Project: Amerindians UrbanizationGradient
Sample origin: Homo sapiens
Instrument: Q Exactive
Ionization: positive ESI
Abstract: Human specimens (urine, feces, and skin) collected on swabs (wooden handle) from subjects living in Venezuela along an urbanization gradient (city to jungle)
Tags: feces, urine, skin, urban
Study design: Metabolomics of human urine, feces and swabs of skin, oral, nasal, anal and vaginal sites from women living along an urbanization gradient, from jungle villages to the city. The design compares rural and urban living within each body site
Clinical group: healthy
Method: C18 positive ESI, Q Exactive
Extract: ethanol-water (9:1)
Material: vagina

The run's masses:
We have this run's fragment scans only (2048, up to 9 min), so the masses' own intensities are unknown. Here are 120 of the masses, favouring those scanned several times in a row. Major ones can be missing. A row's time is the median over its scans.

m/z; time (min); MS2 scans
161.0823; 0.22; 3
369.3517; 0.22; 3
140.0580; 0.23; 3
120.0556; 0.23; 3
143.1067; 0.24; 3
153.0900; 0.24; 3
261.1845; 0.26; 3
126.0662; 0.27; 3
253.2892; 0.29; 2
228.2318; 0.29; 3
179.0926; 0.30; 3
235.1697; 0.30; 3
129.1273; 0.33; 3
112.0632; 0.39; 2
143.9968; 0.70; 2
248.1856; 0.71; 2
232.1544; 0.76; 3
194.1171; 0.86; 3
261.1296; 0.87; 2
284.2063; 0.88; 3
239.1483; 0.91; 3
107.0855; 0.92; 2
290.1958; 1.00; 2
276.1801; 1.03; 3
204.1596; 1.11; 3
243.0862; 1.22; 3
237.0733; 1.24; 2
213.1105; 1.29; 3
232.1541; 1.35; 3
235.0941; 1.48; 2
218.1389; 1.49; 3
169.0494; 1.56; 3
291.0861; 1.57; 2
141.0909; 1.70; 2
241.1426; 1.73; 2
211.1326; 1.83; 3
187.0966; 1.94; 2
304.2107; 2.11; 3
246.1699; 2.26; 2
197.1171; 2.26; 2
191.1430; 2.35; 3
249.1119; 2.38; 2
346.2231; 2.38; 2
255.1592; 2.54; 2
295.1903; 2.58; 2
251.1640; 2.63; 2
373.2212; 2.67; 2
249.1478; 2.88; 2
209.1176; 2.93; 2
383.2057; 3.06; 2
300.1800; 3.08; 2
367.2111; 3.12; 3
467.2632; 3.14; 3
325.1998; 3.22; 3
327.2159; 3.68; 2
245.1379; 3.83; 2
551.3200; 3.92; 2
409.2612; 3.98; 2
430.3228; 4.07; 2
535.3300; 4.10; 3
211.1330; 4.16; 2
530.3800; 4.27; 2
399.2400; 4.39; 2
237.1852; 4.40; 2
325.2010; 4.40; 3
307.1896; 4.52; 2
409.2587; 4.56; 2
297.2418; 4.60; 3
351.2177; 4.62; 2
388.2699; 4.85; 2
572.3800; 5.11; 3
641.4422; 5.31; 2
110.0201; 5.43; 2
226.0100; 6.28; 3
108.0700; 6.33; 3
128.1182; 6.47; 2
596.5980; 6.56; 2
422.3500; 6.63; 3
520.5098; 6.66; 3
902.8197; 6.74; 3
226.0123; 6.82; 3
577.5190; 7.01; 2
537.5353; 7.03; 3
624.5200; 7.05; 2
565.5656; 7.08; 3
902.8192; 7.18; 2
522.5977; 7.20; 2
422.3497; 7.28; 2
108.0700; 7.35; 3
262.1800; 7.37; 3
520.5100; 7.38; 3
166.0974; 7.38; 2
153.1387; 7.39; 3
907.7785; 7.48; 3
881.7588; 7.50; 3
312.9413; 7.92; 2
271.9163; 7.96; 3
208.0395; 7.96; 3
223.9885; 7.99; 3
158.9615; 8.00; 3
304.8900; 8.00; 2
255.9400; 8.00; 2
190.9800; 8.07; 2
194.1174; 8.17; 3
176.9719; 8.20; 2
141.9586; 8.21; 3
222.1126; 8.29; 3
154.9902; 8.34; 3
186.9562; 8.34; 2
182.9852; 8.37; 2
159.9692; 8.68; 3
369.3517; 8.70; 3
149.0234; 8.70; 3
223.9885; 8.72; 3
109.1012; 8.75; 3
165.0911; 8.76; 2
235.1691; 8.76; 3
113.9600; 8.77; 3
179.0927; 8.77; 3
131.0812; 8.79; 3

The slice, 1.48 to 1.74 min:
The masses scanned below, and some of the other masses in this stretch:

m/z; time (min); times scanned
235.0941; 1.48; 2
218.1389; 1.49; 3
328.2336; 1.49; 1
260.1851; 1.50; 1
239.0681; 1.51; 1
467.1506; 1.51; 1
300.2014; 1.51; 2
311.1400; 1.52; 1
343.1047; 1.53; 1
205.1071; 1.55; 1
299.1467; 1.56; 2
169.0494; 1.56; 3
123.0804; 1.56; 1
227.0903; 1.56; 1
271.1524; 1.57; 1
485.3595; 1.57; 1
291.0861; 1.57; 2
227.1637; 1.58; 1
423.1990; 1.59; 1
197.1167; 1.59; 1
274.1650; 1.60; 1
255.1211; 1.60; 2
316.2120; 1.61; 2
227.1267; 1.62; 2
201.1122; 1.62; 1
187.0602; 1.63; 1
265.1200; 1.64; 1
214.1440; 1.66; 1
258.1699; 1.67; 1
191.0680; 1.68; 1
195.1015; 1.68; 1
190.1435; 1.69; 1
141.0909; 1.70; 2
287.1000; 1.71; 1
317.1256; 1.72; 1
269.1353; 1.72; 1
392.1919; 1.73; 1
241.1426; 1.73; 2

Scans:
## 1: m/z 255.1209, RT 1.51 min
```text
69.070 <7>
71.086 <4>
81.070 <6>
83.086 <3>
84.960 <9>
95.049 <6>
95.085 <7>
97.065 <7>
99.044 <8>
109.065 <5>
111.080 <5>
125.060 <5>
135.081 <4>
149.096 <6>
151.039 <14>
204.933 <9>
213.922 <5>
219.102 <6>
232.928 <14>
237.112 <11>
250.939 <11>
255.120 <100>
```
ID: Likely formula C11H20O5 ([M+Na]+, ion C11H20NaO5+). Estimated probability 0.79.
Assigned peaks: 69.070: C5H9+ | 71.086: C5H11+ | 81.070: C6H9+ | 83.086: C6H11+ | 95.049: C6H7O+ | 95.085: C7H11+ | 97.065: C6H9O+ | 99.044: C5H7O2+ | 109.065: C7H9O+ | 111.080: C7H11O+ | 125.060: C7H9O2+ | 149.096: C10H13O+ | 255.120: precursor

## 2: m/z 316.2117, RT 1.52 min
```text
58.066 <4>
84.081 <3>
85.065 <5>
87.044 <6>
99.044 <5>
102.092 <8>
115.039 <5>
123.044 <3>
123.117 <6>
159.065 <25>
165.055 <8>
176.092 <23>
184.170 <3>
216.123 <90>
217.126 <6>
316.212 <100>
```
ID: [M+H]+ of C16H29NO5; best candidate, uncertain: COC(=O)CCC(=O)OCCN1C(C)(C)CC(O)CC1(C)C. Estimated probability 0.65.
Assigned peaks: 58.066: C3H8N+ | 85.065: C5H9O+ | 87.044: C4H7O2+ | 99.044: C5H7O2+ | 102.092: C5H12NO+ | 115.039: C5H7O3+ | 123.117: C9H15+ | 159.065: C7H11O4+ | 165.055: C9H9O3+ | 176.092: C7H14NO4+ | 216.123: C10H18NO4+ | 316.212: precursor
Chance of each structure for C16H29NO5 [M+H]+: 0.65 COC(=O)CCC(=O)OCCN1C(C)(C)CC(O)CC1(C)C | 0.06 C=C(CC(=O)OC)OOCCN1C(C)(C)CC(O)CC1(C)C | 0.03 COC(=O)CCC(=O)OCCN1C(C)(C)CCC(O)C1(C)C | 0.26 none of these

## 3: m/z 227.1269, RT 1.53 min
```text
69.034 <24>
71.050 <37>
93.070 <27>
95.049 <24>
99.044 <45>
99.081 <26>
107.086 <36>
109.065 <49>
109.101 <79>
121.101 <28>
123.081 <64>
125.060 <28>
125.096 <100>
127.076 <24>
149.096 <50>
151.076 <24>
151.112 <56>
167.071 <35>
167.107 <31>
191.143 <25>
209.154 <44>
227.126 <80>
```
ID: Neutral losses: C2H4O2 to 167.107. Ranked ion formulas (unconfirmed): C12H19O4+, score 0.86. If C12H19O4+: assigned ions: 167.107 C10H15O2+, 167.071 C9H11O3+, 151.112 C10H15O+, 151.076 C9H11O2+, 149.096 C10H13O+, 127.076 C7H11O2+, 125.060 C7H9O2+, 109.101 C8H13+, 109.065 C7H9O+, 107.086 C8H11+, 99.081 C6H11O+, 99.044 C5H7O2+, 95.049 C6H7O+, 93.070 C7H9+, 71.050 C4H7O+, 69.034 C4H5O+. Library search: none.

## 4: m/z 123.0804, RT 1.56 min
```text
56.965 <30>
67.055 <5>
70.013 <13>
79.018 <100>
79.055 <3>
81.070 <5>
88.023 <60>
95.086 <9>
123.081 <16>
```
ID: Likely formula C8H10O ([M+H]+, ion C8H11O+).

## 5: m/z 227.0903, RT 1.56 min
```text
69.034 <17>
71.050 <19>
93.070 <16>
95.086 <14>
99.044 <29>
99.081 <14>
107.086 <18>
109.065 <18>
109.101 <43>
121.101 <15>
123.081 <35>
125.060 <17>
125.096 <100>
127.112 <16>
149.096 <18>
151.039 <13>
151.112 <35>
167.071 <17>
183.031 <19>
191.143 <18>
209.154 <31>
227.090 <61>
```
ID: Low-mass fragments fit 109.101 C8H13+, 109.065 C7H9O+, 107.086 C8H11+, 95.086 C7H11+, 93.070 C7H9+, 71.050 C4H7O+, 69.034 C4H5O+. Ranked ion formulas (unconfirmed): C11H15O5+, score 0.19. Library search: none.

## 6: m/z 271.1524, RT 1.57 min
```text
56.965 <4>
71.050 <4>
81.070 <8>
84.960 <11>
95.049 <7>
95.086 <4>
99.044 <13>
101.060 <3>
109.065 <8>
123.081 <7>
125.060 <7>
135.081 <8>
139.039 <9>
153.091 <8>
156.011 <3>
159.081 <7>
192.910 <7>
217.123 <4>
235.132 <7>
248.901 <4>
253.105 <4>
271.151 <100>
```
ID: Neutral losses: 2 H2O to 235.132. Low-mass fragments fit 125.060 C7H9O2+, 95.086 C7H11+, 81.070 C6H9+, 71.050 C4H7O+. No formula scored well. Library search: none.

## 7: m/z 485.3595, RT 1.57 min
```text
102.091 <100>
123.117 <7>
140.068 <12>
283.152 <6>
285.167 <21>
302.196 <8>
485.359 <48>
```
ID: [M+H]+ of C26H48N2O6; best candidate, uncertain: CC1(C)CC(OC(=O)CCC(=O)OC2CC(C)(C)N(CCO)C(C)(C)C2)CC(C)(C)N1CCO. Estimated probability 0.70.
Assigned peaks: 102.091: C5H12NO+ | 123.117: C9H15+ | 302.196: C15H28NO5+ | 485.359: precursor
Chance of each structure for C26H48N2O6 [M+H]+: 0.70 CC1(C)CC(OC(=O)CCC(=O)OC2CC(C)(C)N(CCO)C(C)(C)C2)CC(C)(C)N1CCO | 0.04 CCON1C(C)(C)CC(OC(=O)CCC(=O)OC2CC(C)(C)N(OCC)C(C)(C)C2)CC1(C)C | 0.26 none of these

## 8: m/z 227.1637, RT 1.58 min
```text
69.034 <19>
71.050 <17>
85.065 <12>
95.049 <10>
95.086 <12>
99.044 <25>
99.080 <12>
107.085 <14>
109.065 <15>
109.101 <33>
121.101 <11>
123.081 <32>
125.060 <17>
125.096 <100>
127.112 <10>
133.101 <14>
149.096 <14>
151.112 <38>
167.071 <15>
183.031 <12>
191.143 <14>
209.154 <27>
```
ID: The ion is C13H23O3+. Estimated probability 1.00.
Assigned peaks: 69.034: C4H5O+ | 71.050: C4H7O+ | 85.065: C5H9O+ | 95.049: C6H7O+ | 95.086: C7H11+ | 99.044: C5H7O2+ | 99.080: C6H11O+ | 107.085: C8H11+ | 109.065: C7H9O+ | 109.101: C8H13+ | 125.060: C7H9O2+ | 127.112: C8H15O+ | 149.096: C10H13O+ | 151.112: C10H15O+ | 191.143: C13H19O+ | 209.154: C13H21O2+

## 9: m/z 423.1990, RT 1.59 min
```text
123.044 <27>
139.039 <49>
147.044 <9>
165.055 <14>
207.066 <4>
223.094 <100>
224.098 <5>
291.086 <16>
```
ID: The ion is C20H32NaO8+. Estimated probability 0.95.
Assigned peaks: 123.044: C7H7O2+ | 139.039: C7H7O3+ | 147.044: C9H7O2+ | 165.055: C9H9O3+ | 223.094: C10H16NaO4+

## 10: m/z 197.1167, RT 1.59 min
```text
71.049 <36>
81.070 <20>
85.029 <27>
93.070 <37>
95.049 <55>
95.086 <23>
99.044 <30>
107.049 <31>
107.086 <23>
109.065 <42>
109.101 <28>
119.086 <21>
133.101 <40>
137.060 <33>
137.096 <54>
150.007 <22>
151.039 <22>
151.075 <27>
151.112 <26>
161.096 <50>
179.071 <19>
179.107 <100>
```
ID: Neutral losses: H2O to 179.107, 2 H2O to 161.096, C2H6O to 151.075, C2H4O2 to 137.096. Low-mass fragments fit 151.112 C10H15O+, 119.086 C9H11+, 109.101 C8H13+, 107.086 C8H11+, 107.049 C7H7O+, 95.086 C7H11+, 93.070 C7H9+, 85.029 C4H5O2+, 81.070 C6H9+, 71.049 C4H7O+. No formula scored well. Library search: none.

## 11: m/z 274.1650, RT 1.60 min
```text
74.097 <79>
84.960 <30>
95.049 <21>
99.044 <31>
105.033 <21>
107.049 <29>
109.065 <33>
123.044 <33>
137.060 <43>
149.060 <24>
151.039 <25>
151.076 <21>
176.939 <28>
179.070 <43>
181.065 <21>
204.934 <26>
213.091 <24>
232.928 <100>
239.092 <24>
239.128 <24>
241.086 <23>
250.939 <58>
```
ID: Likely formula C13H23NO5 ([M+H]+, ion C13H24NO5+). A better scan would help confirm this. Estimated probability 0.74.
Assigned peaks: 74.097: C4H12N+ | 95.049: C6H7O+ | 99.044: C5H7O2+ | 105.033: C7H5O+ | 107.049: C7H7O+ | 109.065: C7H9O+ | 123.044: C7H7O2+ | 137.060: C8H9O2+ | 149.060: C9H9O2+ | 179.070: C10H11O3+ | 239.128: C13H19O4+

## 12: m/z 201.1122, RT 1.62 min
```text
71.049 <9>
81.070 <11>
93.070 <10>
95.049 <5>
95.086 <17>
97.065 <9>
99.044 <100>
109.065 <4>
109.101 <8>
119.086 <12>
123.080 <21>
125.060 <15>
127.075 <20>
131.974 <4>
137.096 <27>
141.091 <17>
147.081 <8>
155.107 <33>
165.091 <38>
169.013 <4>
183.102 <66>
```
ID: Likely formula C10H16O4 ([M+H]+, ion C10H17O4+). Estimated probability 0.91.
Assigned peaks: 71.049: C4H7O+ | 81.070: C6H9+ | 93.070: C7H9+ | 95.049: C6H7O+ | 95.086: C7H11+ | 97.065: C6H9O+ | 99.044: C5H7O2+ | 109.101: C8H13+ | 119.086: C9H11+ | 125.060: C7H9O2+ | 127.075: C7H11O2+ | 137.096: C9H13O+ | 141.091: C8H13O2+ | 147.081: C10H11O+ | 155.107: C9H15O2+ | 165.091: C10H13O2+ | 183.102: C10H15O3+
Chance of each structure for C10H16O4 [M+H]+: 0.31 6,9-dioxo-decanoic acid, CC(=O)CCC(=O)CCCCC(=O)O | 0.69 none of these

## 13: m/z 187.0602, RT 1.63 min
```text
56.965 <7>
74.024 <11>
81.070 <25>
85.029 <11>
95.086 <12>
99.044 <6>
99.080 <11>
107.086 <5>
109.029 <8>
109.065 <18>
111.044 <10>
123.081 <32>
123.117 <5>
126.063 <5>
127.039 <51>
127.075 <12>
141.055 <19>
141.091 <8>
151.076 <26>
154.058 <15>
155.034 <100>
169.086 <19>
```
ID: Likely formula C8H10O5 ([M+H]+, ion C8H11O5+). Estimated probability 0.80.
Assigned peaks: 81.070: C6H9+ | 85.029: C4H5O2+ | 99.044: C5H7O2+ | 99.080: C6H11O+ | 109.029: C6H5O2+ | 109.065: C7H9O+ | 111.044: C6H7O2+ | 127.039: C6H7O3+ | 141.055: C7H9O3+ | 155.034: C7H7O4+
Chance of each structure for C8H10O5 [M+H]+: 0.18 methyl 2-(3-methoxy-5-oxo-2H-furan-2-yl)acetate, COC(=O)CC1OC(=O)C=C1OC | 0.82 none of these

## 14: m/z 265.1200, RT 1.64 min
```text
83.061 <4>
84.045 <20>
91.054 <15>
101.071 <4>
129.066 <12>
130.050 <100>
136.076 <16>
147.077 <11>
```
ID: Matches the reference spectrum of Phenylacetylglutamine. Formula C13H16N2O4, ion [M+H]+, structure NC(=O)CCC(NC(=O)Cc1ccccc1)C(=O)O.
Assigned peaks: 83.061: C4H7N2+ | 84.045: C4H6NO+ | 91.054: C7H7+ benzyl/tropylium | 101.071: C4H9N2O+ | 129.066: C5H9N2O2+ | 130.050: C5H8NO3+ (*C(CCC(N)=O)C(=O)O) | 136.076: C8H10NO+ (*NC(=O)Cc1ccccc1) | 147.077: C5H11N2O3+ (*NC(CCC(N)=O)C(=O)O)

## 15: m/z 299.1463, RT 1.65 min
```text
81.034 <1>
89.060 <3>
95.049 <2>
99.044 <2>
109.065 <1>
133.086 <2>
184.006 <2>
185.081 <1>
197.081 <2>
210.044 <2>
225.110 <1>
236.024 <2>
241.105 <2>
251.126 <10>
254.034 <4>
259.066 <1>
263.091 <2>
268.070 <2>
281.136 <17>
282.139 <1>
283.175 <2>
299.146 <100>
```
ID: Best ion formula, uncertain: C13H24NaO6+. Estimated probability 0.59.
Assigned peaks: 81.034: C5H5O+ | 89.060: C4H9O2+ | 95.049: C6H7O+ | 99.044: C5H7O2+ | 109.065: C7H9O+ | 185.081: C9H13O4+ | 197.081: C10H13O4+ | 225.110: C10H18NaO4+ | 241.105: C10H18NaO5+ | 251.126: C12H20NaO4+ | 281.136: C13H22NaO5+ | 299.146: precursor

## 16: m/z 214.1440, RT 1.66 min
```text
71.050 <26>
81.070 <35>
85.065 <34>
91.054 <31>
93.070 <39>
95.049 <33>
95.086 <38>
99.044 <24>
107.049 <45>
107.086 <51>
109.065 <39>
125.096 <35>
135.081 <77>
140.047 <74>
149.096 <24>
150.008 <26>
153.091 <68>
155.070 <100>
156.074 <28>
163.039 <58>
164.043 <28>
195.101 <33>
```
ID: Likely formula C11H16O3 ([M+NH4]+, ion C11H20NO3+). Estimated probability 0.97.
Assigned peaks: 71.050: C4H7O+ | 81.070: C6H9+ | 85.065: C5H9O+ | 91.054: C7H7+ | 93.070: C7H9+ | 95.049: C6H7O+ | 95.086: C7H11+ | 99.044: C5H7O2+ | 107.049: C7H7O+ | 107.086: C8H11+ | 109.065: C7H9O+ | 140.047: C7H8O3+• | 149.096: C10H13O+ | 153.091: C9H13O2+ | 155.070: C8H11O3+

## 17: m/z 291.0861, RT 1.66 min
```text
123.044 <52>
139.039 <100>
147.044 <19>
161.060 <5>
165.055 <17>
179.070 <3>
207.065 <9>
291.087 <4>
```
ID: [M+H]+, C15H14O6, Oc1cc(O)c2c(c1)OC(c1ccc(O)c(O)c1)C(O)C2, epicatechin [level 2] The spectrum does not separate it from 3`,4,4`,5,7-Pentahydroxyflavan (Oc1cc(O)c2c(c1)OC(c1ccc(O)c(O)c1)CC2O). Belongs to Phenylpropanoids and polyketides > Flavonoids.
Assigned peaks: 123.044: C7H7O2+ | 139.039: C7H7O3+ | 147.044: C9H7O2+ | 161.060: C10H9O2+ | 165.055: C9H9O3+ | 179.070: C10H11O3+ | 207.065: C11H11O4+ | 291.087: precursor

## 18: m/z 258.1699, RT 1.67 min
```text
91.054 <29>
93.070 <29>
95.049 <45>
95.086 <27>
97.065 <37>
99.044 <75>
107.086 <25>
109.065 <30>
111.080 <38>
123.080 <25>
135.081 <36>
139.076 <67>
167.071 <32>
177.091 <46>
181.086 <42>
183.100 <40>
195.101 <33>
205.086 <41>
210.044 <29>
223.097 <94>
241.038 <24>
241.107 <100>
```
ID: Likely formula C13H20O4 ([M+NH4]+, ion C13H24NO4+). Estimated probability 0.79.
Assigned peaks: 91.054: C7H7+ | 93.070: C7H9+ | 95.049: C6H7O+ | 95.086: C7H11+ | 97.065: C6H9O+ | 99.044: C5H7O2+ | 107.086: C8H11+ | 109.065: C7H9O+ | 111.080: C7H11O+ | 139.076: C8H11O2+ | 177.091: C11H13O2+ | 181.086: C10H13O3+ | 195.101: C11H15O3+

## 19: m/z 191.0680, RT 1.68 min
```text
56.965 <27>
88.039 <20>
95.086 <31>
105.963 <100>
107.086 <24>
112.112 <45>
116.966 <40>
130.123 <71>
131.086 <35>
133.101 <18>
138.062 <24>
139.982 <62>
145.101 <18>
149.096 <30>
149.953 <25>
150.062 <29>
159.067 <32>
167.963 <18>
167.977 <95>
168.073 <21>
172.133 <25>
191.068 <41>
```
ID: Best ion formula, uncertain: C9H12NaO3+. A better scan would help confirm this. Much of the strong signal is not assigned to this ion.

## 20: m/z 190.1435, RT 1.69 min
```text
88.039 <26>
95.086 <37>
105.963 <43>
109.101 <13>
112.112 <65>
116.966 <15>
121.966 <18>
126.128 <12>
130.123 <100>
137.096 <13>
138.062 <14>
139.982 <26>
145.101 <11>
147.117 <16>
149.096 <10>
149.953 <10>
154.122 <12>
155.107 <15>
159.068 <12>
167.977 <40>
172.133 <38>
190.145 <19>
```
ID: Likely formula C9H19NO3 ([M+H]+, ion C9H20NO3+). Estimated probability 0.95. Likely class: Carboxylic acids and derivatives.
Assigned peaks: 88.039: C3H6NO2+ | 95.086: C7H11+ | 109.101: C8H13+ | 112.112: C7H14N+ | 126.128: C8H16N+ | 130.123: C7H16NO+ | 137.096: C9H13O+ | 154.122: C9H16NO+ | 155.107: C9H15O2+ | 172.133: C9H18NO2+ | 190.145: precursor
Chance of each structure for C9H19NO3 [M+H]+: 0.13 CCCCCC(O)C(N)CC(=O)O (in silico) | 0.87 none of these

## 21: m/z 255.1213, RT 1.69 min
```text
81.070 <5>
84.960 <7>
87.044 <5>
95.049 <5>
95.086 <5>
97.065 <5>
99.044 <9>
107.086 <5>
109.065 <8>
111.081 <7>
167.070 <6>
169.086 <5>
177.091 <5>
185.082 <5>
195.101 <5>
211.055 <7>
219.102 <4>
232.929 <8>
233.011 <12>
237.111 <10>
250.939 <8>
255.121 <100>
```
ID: Likely formula C11H20O5 ([M+Na]+, ion C11H20NaO5+). A better scan would help confirm this. Estimated probability 0.73.
Assigned peaks: 81.070: C6H9+ | 87.044: C4H7O2+ | 95.049: C6H7O+ | 95.086: C7H11+ | 97.065: C6H9O+ | 99.044: C5H7O2+ | 107.086: C8H11+ | 109.065: C7H9O+ | 111.081: C7H11O+ | 167.070: C9H11O3+ | 169.086: C9H13O3+ | 177.091: C11H13O2+ | 185.082: C9H13O4+ | 195.101: C11H15O3+ | 237.111: C11H18NaO4+ | 255.121: precursor

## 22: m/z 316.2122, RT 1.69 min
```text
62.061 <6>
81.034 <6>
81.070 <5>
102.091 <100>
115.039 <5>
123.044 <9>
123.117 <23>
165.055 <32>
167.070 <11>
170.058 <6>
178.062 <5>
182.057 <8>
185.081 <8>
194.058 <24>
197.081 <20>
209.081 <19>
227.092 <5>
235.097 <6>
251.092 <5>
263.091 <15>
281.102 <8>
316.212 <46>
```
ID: Likely formula C16H29NO5 ([M+H]+, ion C16H30NO5+). A better scan would help confirm this. Estimated probability 0.87.
Assigned peaks: 62.061: C2H8NO+ | 81.034: C5H5O+ | 81.070: C6H9+ | 102.091: C5H12NO+ | 115.039: C5H7O3+ | 123.044: C7H7O2+ | 123.117: C9H15+ | 165.055: C9H9O3+ | 167.070: C9H11O3+ | 185.081: C9H13O4+ | 316.212: precursor
Chance of each structure for C16H29NO5 [M+H]+: 0.36 COC(=O)CCC(=O)OCCN1C(C)(C)CC(O)CC1(C)C | 0.04 C=C(CC(=O)OC)OOCCN1C(C)(C)CC(O)CC1(C)C | 0.60 none of these

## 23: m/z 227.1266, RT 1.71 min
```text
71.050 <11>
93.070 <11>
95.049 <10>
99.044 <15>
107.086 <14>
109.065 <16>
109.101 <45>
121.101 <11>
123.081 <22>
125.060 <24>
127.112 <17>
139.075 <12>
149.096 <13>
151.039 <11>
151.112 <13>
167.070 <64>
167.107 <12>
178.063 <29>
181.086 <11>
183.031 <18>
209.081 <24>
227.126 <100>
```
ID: Neutral losses: C2H6O to 181.086, C2H4O2 to 167.107. Ranked ion formulas (unconfirmed): C12H19O4+, score 0.82. If C12H19O4+: peaks explained: 181.086 C10H13O3+, 167.107 C10H15O2+, 167.070 C9H11O3+, 151.112 C10H15O+, 149.096 C10H13O+, 139.075 C8H11O2+, 127.112 C8H15O+, 125.060 C7H9O2+, 109.101 C8H13+, 109.065 C7H9O+, 107.086 C8H11+, 99.044 C5H7O2+, 95.049 C6H7O+, 93.070 C7H9+, 71.050 C4H7O+. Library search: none.

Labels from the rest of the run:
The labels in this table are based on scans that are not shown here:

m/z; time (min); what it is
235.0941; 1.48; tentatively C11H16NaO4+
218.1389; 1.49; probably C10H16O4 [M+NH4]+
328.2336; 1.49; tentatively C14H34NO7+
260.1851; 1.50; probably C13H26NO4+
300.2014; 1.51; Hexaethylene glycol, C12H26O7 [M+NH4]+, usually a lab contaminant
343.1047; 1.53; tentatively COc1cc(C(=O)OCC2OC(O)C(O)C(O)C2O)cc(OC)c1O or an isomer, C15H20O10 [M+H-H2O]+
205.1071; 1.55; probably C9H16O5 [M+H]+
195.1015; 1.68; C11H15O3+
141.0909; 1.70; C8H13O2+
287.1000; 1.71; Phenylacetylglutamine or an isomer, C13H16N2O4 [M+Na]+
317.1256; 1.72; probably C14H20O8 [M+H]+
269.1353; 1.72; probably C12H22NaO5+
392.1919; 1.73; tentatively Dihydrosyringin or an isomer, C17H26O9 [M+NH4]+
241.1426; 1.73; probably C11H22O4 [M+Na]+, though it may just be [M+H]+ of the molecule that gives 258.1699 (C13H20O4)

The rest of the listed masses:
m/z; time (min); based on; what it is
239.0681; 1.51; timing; probably [M+K]+ of the molecule that gives 218.1389 (C10H16O4)
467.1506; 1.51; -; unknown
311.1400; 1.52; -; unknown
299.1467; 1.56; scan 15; tentatively C13H24NaO6+
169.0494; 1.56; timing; probably [M+H-H2O]+ of the molecule that gives 187.0602 (C8H10O5)
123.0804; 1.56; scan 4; probably C8H10O [M+H]+
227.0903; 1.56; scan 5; unknown
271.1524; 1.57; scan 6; unknown
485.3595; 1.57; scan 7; tentatively CC1(C)CC(OC(=O)CCC(=O)OC2CC(C)(C)N(CCO)C(C)(C)C2)CC(C)(C)N1CCO, C26H48N2O6 [M+H]+, usually a lab contaminant
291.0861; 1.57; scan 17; putatively epicatechin or an isomer, C15H14O6 [M+H]+
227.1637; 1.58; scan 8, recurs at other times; C13H23O3+ (perhaps background, or a peak's tail)
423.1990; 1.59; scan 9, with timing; probably [2M+Na]+ of the molecule that gives 201.1122 (C10H16O4)
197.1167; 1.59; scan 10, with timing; probably [M+H]+ of the molecule that gives 214.1440 (C11H16O3)
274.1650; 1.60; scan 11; probably C13H23NO5 [M+H]+
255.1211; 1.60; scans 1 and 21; probably C11H20O5 [M+Na]+
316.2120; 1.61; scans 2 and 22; tentatively COC(=O)CCC(=O)OCCN1C(C)(C)CC(O)CC1(C)C, C16H29NO5 [M+H]+, usually a lab contaminant
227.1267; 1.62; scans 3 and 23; unknown
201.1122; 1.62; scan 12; probably C10H16O4 [M+H]+
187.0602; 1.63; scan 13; probably C8H10O5 [M+H]+
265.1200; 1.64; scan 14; putatively Phenylacetylglutamine, C13H16N2O4 [M+H]+
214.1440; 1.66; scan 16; probably C11H16O3 [M+NH4]+
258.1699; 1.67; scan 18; probably C13H20O4 [M+NH4]+
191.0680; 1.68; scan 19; tentatively C9H12NaO3+ (the spectrum may be mixed)
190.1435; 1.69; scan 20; probably C9H19NO3 [M+H]+

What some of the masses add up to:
- At 1.49 min, 2 masses probably come from one molecule, C10H16O4: 218.1389 [M+NH4]+ and 239.0681 [M+K]+.
- At 1.62 min, 2 masses probably come from one molecule, C10H16O4: 201.1122 [M+H]+ and 423.1990 [2M+Na]+.
- At 1.63 min, 2 masses probably come from one molecule, C8H10O5: 187.0602 [M+H]+ and 169.0494 [M+H-H2O]+.
- At 1.66 min, 2 masses probably come from one molecule, C11H16O3: 214.1440 [M+NH4]+ and 197.1167 [M+H]+.